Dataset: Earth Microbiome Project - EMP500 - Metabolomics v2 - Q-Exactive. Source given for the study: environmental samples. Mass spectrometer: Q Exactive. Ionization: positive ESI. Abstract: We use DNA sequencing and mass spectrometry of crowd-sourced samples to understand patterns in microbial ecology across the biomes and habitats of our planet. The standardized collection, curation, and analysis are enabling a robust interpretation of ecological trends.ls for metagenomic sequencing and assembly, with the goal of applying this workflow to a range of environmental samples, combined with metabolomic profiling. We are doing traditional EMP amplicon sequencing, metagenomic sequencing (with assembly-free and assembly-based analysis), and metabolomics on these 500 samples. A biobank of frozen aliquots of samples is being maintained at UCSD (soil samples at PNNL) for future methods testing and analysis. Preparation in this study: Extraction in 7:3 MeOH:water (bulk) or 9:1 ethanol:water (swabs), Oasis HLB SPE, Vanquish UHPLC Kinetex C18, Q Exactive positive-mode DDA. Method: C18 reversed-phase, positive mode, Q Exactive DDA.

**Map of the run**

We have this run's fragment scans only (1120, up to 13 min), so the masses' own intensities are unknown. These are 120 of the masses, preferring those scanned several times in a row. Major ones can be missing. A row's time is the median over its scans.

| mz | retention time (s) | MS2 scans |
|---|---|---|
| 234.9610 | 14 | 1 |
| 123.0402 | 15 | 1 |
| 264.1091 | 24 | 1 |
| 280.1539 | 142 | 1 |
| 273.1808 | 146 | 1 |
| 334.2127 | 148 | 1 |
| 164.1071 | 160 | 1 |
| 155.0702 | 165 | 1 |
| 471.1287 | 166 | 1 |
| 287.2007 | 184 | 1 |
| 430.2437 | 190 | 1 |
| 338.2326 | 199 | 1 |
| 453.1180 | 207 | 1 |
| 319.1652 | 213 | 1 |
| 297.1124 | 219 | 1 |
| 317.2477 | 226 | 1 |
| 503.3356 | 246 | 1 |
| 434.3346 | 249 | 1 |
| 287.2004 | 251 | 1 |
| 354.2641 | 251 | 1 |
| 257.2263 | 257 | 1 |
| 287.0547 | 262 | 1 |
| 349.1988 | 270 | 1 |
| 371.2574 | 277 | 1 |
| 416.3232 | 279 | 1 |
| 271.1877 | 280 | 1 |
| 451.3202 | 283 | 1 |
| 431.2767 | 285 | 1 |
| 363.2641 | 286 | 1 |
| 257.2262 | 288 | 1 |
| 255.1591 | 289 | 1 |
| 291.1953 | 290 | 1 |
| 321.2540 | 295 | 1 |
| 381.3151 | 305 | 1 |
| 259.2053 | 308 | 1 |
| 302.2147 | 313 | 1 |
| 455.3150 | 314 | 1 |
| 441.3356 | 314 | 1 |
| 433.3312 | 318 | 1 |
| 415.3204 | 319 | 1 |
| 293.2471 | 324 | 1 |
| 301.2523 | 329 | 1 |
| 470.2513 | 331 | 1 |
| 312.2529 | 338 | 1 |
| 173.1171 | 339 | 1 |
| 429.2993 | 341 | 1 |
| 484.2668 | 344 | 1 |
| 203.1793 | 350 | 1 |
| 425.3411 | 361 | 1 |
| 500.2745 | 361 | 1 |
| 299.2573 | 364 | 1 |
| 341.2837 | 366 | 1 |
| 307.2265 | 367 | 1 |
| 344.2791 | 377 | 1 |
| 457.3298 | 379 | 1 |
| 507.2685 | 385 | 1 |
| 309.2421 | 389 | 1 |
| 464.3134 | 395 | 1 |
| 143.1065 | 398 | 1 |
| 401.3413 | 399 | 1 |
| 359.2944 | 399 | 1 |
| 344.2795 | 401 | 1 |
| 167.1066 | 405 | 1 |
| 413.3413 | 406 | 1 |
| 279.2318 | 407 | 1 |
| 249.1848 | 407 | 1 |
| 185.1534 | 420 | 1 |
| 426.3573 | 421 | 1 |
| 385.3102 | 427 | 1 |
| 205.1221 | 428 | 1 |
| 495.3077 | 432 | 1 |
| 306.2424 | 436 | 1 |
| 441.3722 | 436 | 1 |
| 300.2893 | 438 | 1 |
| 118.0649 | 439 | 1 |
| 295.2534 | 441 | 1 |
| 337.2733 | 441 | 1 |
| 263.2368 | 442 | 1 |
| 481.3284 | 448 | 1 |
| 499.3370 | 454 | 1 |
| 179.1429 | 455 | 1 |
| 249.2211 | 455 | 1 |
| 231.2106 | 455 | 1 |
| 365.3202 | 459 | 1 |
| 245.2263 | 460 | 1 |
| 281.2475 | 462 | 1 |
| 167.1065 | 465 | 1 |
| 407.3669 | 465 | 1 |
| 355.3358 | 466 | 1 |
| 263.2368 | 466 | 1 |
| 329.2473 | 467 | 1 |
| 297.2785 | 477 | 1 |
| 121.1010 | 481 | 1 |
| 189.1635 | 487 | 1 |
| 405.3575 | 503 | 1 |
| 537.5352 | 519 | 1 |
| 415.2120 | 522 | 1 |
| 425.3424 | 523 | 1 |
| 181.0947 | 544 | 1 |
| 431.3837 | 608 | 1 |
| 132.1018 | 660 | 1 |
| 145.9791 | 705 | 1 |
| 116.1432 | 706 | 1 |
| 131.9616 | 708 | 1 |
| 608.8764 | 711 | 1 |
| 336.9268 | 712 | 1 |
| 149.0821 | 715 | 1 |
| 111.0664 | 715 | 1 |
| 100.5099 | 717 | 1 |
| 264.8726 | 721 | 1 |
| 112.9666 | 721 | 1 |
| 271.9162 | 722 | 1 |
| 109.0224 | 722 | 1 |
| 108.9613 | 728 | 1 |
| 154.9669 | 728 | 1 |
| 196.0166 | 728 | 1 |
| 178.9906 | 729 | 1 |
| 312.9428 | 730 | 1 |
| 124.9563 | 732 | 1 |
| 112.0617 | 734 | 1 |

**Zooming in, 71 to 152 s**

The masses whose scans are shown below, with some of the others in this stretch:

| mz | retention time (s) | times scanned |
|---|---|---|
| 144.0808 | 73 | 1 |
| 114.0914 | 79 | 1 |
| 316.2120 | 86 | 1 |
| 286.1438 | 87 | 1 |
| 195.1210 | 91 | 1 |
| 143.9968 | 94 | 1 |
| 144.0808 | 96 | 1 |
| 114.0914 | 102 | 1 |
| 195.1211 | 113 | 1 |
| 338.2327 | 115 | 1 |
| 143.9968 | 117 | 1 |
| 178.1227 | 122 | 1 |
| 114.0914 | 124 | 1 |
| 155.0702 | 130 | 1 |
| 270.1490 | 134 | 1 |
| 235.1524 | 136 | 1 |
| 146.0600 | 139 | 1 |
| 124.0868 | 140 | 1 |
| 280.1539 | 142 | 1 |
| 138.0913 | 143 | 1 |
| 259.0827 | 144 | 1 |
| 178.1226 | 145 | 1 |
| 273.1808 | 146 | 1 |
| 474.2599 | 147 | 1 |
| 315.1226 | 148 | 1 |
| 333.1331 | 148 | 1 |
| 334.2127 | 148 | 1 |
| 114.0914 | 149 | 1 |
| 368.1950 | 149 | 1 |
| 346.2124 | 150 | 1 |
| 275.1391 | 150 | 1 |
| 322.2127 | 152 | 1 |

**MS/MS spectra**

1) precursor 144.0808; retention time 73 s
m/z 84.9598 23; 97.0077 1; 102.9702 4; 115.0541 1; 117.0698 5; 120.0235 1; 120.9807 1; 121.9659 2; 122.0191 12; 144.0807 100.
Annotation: The ion is C10H10N+. A better scan would help confirm this.

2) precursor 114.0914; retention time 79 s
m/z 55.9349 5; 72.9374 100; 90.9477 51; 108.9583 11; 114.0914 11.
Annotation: Tentative composition C6H12NO+. Some main peaks are unassigned, so the spectrum may be mixed.

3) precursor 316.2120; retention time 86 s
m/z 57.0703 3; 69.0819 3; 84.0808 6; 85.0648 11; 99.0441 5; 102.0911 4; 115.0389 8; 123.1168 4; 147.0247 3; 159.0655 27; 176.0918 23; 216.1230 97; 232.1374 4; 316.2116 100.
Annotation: [M+H]+ of C16H29NO5; best candidate, uncertain: COC(=O)CCC(=O)OCCN1C(C)(C)CC(O)CC1(C)C. Confidence 0.65.
Candidates for C16H29NO5 [M+H]+, with the chance of each: COC(=O)CCC(=O)OCCN1C(C)(C)CC(O)CC1(C)C, p=0.65 | C=C(CC(=O)OC)OOCCN1C(C)(C)CC(O)CC1(C)C, p=0.06 | COC(=O)CCC(=O)OCCN1C(C)(C)CCC(O)C1(C)C, p=0.03 | not listed, p=0.26
Assigned peaks: 84.0808 = C5H10N+ | 85.0648 = C5H9O+ | 99.0441 = C5H7O2+ | 102.0911 = C5H12NO+ | 115.0389 = C5H7O3+ | 159.0655 = C7H11O4+ | 176.0918 = C7H14NO4+ | 216.1230 = C10H18NO4+ | 316.2116 = C16H30NO5+ (precursor)

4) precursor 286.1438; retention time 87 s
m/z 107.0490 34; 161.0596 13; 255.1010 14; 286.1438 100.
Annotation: The ion is C17H20NO3+. Confidence 0.99.
Assigned peaks: 107.0490 = C7H7O+ | 161.0596 = C10H9O2+ | 255.1010 = C16H15O3+ loss of CH5N | 286.1438 = C17H20NO3+ (precursor)

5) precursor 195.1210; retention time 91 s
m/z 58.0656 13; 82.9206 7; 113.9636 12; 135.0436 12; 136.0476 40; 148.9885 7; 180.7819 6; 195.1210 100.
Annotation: Tentative composition C11H16NO2+. The selected precursor is its M+1 isotope peak.

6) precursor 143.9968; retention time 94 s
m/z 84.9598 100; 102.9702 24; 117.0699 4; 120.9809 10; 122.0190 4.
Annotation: Likely inorganic or metal-containing ion. Confidence 0.80.

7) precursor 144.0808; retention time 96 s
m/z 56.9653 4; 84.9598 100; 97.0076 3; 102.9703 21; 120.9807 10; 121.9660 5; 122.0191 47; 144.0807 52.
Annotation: The ion is C10H10N+. A better scan would help confirm this. Some main peaks are unassigned, so the spectrum may be mixed.

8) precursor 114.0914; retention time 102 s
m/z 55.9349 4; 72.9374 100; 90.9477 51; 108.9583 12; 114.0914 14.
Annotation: Tentative composition C6H12NO+. Some main peaks are unassigned, so the spectrum may be mixed.

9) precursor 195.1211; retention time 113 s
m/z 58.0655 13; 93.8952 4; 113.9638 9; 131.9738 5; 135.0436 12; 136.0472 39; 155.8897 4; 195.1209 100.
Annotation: Losses from the precursor: C3H9N to 136.0472. Fragments with one fitting formula: 58.0655 C3H8N+.

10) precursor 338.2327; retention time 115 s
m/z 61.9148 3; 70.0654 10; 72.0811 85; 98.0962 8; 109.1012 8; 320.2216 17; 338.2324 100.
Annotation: The ion is C19H32NO4+. Confidence 0.96.
Assigned peaks: 70.0654 = C4H8N+ | 72.0811 = C4H10N+ | 98.0962 = C6H12N+ | 109.1012 = C8H13+ | 320.2216 = C19H30NO3+ loss of H2O | 338.2324 = C19H32NO4+ (precursor)

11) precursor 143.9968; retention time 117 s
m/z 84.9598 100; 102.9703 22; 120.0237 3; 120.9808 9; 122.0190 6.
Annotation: Likely inorganic or metal-containing ion. Confidence 0.80.

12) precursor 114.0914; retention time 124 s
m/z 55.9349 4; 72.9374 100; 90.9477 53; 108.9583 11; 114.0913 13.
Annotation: Tentative composition C6H12NO+. Some main peaks are unassigned, so the spectrum may be mixed.

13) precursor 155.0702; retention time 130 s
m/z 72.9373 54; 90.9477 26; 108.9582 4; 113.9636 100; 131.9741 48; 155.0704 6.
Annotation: The ion is C8H11O3+. Some main peaks are unassigned, so the spectrum may be mixed.

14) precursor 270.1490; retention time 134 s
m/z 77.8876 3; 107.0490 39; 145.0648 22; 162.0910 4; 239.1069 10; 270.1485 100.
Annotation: Ion C17H20NO2+, likely [M+H]+ of C17H19NO2; structure open. Confidence 1.00. Class: Isoquinolines and derivatives.
Assigned peaks: 107.0490 = C7H7O+ | 145.0648 = C10H9O+ | 162.0910 = C10H12NO+ | 239.1069 = C16H15O2+ loss of CH5N | 270.1485 = C17H20NO2+ (precursor)

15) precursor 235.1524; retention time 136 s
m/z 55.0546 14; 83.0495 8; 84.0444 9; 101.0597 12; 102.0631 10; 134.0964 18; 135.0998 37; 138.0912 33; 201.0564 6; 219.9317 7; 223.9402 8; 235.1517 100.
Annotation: The ion is C14H20NO2+. The selected precursor is its M+1 isotope peak. Confidence 0.98.

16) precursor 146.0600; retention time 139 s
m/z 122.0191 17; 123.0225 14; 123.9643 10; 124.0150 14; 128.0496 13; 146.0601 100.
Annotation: The ion is C9H8NO+. A better scan would help confirm this.

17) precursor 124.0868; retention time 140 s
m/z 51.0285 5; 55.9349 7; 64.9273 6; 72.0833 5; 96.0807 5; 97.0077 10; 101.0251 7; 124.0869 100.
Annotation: The ion is C6H10N3+. A better scan would help confirm this.

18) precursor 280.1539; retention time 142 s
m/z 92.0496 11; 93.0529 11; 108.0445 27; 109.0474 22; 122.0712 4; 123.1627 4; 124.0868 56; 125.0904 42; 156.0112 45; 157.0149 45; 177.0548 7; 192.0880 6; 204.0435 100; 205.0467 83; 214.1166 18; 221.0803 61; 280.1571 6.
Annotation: The ion is C15H22NO4+. Some main peaks are unassigned, so the spectrum may be mixed.

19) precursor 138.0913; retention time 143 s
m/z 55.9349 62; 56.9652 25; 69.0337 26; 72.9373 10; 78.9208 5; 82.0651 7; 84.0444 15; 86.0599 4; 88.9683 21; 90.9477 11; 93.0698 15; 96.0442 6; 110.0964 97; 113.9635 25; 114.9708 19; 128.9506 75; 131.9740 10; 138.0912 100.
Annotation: The ion is C8H12NO+.

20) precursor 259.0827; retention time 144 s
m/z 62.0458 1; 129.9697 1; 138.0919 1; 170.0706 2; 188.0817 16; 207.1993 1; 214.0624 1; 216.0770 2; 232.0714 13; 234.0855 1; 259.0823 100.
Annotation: Ion C12H11N4O3+, likely [M+H]+ of C12H10N4O3; structure open. Confidence 0.98. Class: Pteridines and derivatives.
Candidates for C12H10N4O3 [M+H]+, with the chance of each: 8-methoxy-7-methyl-1H-benzo[g]pteridine-2,4-dione, COc1cc2nc3[nH]c(=O)[nH]c(=O)c3nc2cc1C, p=0.10 | 11-hydroxylumichrome, Cc1cc2nc3[nH]c(=O)[nH]c(=O)c3nc2cc1CO, p=0.07 | not listed, p=0.83
Assigned peaks: 170.0706 = C10H8N3+ loss of C2H3NO3 | 188.0817 = C10H10N3O+ loss of C2HNO2 | 216.0770 = C11H10N3O2+ loss of HNCO | 232.0714 = C11H10N3O3+ loss of HCN | 259.0823 = C12H11N4O3+ (precursor)

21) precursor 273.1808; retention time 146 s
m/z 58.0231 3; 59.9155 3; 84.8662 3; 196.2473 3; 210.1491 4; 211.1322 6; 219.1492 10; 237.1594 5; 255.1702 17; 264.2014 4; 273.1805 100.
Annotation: The ion is C13H25N2O4+. Confidence 0.99.
Assigned peaks: 210.1491 = C12H20NO2+ loss of CH5NO2 | 211.1322 = C12H19O3+ loss of CH6N2O | 219.1492 = C13H19N2O+ loss of 3 H2O | 237.1594 = C13H21N2O2+ loss of 2 H2O | 255.1702 = C13H23N2O3+ loss of H2O | 273.1805 = C13H25N2O4+ (precursor)

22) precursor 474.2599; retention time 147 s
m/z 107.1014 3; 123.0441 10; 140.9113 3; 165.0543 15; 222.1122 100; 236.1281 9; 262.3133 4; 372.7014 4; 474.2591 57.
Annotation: [M+H]+ of C25H35N3O6, probably Di-dihydrocaffeoyl spermidine, O=C(CCc1ccc(O)c(O)c1)NCCCCNCCCNC(=O)CCc1ccc(O)c(O)c1. Confidence 0.81. Class: Phenols.
Candidates for C25H35N3O6 [M+H]+, with the chance of each: Di-dihydrocaffeoyl spermidine, O=C(CCc1ccc(O)c(O)c1)NCCCCNCCCNC(=O)CCc1ccc(O)c(O)c1, p=0.81 | NCCCCN(CCCNC(=O)CCc1ccc(O)c(O)c1)C(=O)CCc1ccc(O)c(O)c1, p=0.06 | NCCCNCCCCN(C(=O)CCc1ccc(O)c(O)c1)C(=O)CCc1ccc(O)c(O)c1, p=0.03 | NCCCN(CCCCNC(=O)CCc1ccc(O)c(O)c1)C(=O)CCc1ccc(O)c(O)c1, p=0.03 | not listed, p=0.07
Assigned peaks: 123.0441 = C7H7O2+ | 165.0543 = C9H9O3+ | 222.1122 = C12H16NO3+ | 236.1281 = C13H18NO3+ | 474.2591 = C25H36N3O6+ (precursor)

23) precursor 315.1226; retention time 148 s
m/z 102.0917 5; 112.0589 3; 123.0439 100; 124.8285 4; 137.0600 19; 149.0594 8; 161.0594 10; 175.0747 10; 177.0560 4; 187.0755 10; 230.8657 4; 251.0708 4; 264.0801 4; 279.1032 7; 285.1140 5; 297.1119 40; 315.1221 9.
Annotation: Ion C18H19O5+, likely [M+H]+ of C18H18O5; structure open. Confidence 0.75.
Assigned peaks: 123.0439 = C7H7O2+ | 137.0600 = C8H9O2+ | 149.0594 = C9H9O2+ | 161.0594 = C10H9O2+ | 175.0747 = C11H11O2+ | 187.0755 = C12H11O2+ | 297.1119 = C18H17O4+ loss of H2O | 315.1221 = C18H19O5+ (precursor)

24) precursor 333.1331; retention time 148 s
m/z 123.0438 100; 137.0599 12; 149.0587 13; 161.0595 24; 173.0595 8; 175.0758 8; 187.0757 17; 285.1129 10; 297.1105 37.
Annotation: Ion C18H21O6+, likely [M+H]+ of C18H20O6; structure open. Confidence 0.85.
Candidates for C18H20O6 [M+H]+, with the chance of each: OCC1C(Cc2ccc(O)c(O)c2)COC1c1ccc(O)c(O)c1 (in silico), p=0.09 | OCC(=Cc1ccc(O)c(O)c1)C(CO)Cc1ccc(O)c(O)c1, p=0.06 | not listed, p=0.85
Assigned peaks: 123.0438 = C7H7O2+ | 137.0599 = C8H9O2+ | 149.0587 = C9H9O2+ | 161.0595 = C10H9O2+ | 173.0595 = C11H9O2+ | 175.0758 = C11H11O2+ | 187.0757 = C12H11O2+ | 285.1129 = C17H17O4+ loss of CH4O2

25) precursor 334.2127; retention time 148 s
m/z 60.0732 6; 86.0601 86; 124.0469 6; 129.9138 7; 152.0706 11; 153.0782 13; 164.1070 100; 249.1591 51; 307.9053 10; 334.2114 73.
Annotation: Ion C18H28N3O3+, likely [M+H]+ of C18H27N3O3; structure open. Confidence 0.80.
Assigned peaks: 86.0601 = C4H8NO+ | 152.0706 = C8H10NO2+ | 153.0782 = C8H11NO2+• | 164.1070 = C10H14NO+ | 249.1591 = C14H21N2O2+ loss of C4H7NO | 334.2114 = C18H28N3O3+ (precursor)

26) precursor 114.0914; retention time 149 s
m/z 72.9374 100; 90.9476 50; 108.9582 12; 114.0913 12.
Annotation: Tentative composition C6H12NO+. Some main peaks are unassigned, so the spectrum may be mixed.

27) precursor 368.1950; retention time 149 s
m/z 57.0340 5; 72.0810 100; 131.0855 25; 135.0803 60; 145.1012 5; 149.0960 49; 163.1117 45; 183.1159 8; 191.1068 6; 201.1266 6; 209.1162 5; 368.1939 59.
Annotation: Fragments with one fitting formula: 163.1117 C11H15O+, 149.0960 C10H13O+, 145.1012 C11H13+, 135.0803 C9H11O+, 131.0855 C10H11+, 72.0810 C4H10N+.

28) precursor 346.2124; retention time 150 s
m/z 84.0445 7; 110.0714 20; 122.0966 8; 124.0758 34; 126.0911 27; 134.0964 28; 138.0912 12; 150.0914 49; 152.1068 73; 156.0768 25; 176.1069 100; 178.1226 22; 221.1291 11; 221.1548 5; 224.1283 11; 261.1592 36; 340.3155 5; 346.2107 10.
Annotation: Tentative composition C19H28N3O3+. Confidence 0.60.
Assigned peaks: 84.0445 = C4H6NO+ | 110.0714 = C5H8N3+ | 122.0966 = C8H12N+ | 124.0758 = C7H10NO+ | 126.0911 = C7H12NO+ | 134.0964 = C9H12N+ | 138.0912 = C8H12NO+ | 150.0914 = C9H12NO+ | 152.1068 = C9H14NO+ | 156.0768 = C6H10N3O2+ | 176.1069 = C11H14NO+ | 178.1226 = C11H16NO+ | 221.1291 = C12H17N2O2+ | 224.1283 = C12H18NO3+ | 261.1592 = C15H21N2O2+ loss of C4H7NO | 346.2107 = C19H28N3O3+ (precursor)

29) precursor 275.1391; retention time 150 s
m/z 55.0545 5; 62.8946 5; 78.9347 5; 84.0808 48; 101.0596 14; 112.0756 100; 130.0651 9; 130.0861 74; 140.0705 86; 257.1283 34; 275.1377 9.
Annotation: Ion C15H19N2O3+, likely [M+H]+ of C15H18N2O3; structure open. Confidence 0.96.
Candidates for C15H18N2O3 [M+H]+, with the chance of each: O=C(O)CCCCNCC(=O)c1c[nH]c2ccccc12 (in silico), p=0.10 | not listed, p=0.90
Assigned peaks: 55.0545 = C4H7+ | 84.0808 = C5H10N+ | 101.0596 = C5H9O2+ | 112.0756 = C6H10NO+ | 130.0651 = C9H8N+ | 130.0861 = C6H12NO2+ | 140.0705 = C7H10NO2+ | 257.1283 = C15H17N2O2+ loss of H2O | 275.1377 = C15H19N2O3+ (precursor)

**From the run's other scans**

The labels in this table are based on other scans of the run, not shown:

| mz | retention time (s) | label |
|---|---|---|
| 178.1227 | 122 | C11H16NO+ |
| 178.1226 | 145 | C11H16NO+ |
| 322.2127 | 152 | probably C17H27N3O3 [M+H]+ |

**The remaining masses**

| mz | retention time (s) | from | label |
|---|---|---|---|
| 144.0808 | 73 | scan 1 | probably C10H10N+ |
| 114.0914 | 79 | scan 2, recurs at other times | tentatively C6H12NO+ (the spectrum may be mixed) (perhaps background, or a peak's tail) |
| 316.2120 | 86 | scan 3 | tentatively COC(=O)CCC(=O)OCCN1C(C)(C)CC(O)CC1(C)C, C16H29NO5 [M+H]+, usually a lab contaminant |
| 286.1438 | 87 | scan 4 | C17H20NO3+ |
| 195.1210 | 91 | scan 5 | perhaps an isotope peak of C11H16NO2+ |
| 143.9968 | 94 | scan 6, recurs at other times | probably an inorganic or metal-containing ion (perhaps background, or a peak's tail) |
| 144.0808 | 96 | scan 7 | probably C10H10N+ (the spectrum may be mixed) |
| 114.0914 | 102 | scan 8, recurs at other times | tentatively C6H12NO+ (the spectrum may be mixed) (perhaps background, or a peak's tail) |
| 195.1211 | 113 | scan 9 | unknown |
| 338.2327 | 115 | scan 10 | C19H32NO4+ |
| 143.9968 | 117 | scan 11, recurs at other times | probably an inorganic or metal-containing ion (perhaps background, or a peak's tail) |
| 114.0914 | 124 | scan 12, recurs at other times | tentatively C6H12NO+ (the spectrum may be mixed) (perhaps background, or a peak's tail) |
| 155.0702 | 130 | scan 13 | probably C8H11O3+ (the spectrum may be mixed) |
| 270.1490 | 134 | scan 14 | probably C17H19NO2 [M+H]+ |
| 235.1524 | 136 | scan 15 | perhaps an isotope peak of C14H20NO2+ |
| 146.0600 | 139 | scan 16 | probably C9H8NO+ |
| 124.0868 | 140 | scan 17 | probably C6H10N3+ |
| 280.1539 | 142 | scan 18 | probably C15H22NO4+ (the spectrum may be mixed) |
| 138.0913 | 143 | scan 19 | probably C8H12NO+ |
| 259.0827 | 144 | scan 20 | probably C12H10N4O3 [M+H]+ |
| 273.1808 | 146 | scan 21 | C13H25N2O4+ |
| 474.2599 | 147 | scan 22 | likely Di-dihydrocaffeoyl spermidine, C25H35N3O6 [M+H]+ |
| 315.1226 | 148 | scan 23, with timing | probably [M+H-H2O]+ of the molecule that gives 333.1331 (C18H20O6) |
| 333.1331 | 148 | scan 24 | probably C18H20O6 [M+H]+ |
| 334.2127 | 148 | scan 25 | probably C18H27N3O3 [M+H]+ |
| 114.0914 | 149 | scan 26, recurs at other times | tentatively C6H12NO+ (the spectrum may be mixed) (perhaps background, or a peak's tail) |
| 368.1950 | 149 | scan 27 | unknown |
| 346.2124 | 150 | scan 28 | tentatively C19H28N3O3+ |
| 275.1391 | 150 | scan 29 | probably C15H18N2O3 [M+H]+ |

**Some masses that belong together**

- At 148 s, 2 masses probably come from one molecule, C18H20O6: 333.1331 [M+H]+ and 315.1226 [M+H-H2O]+.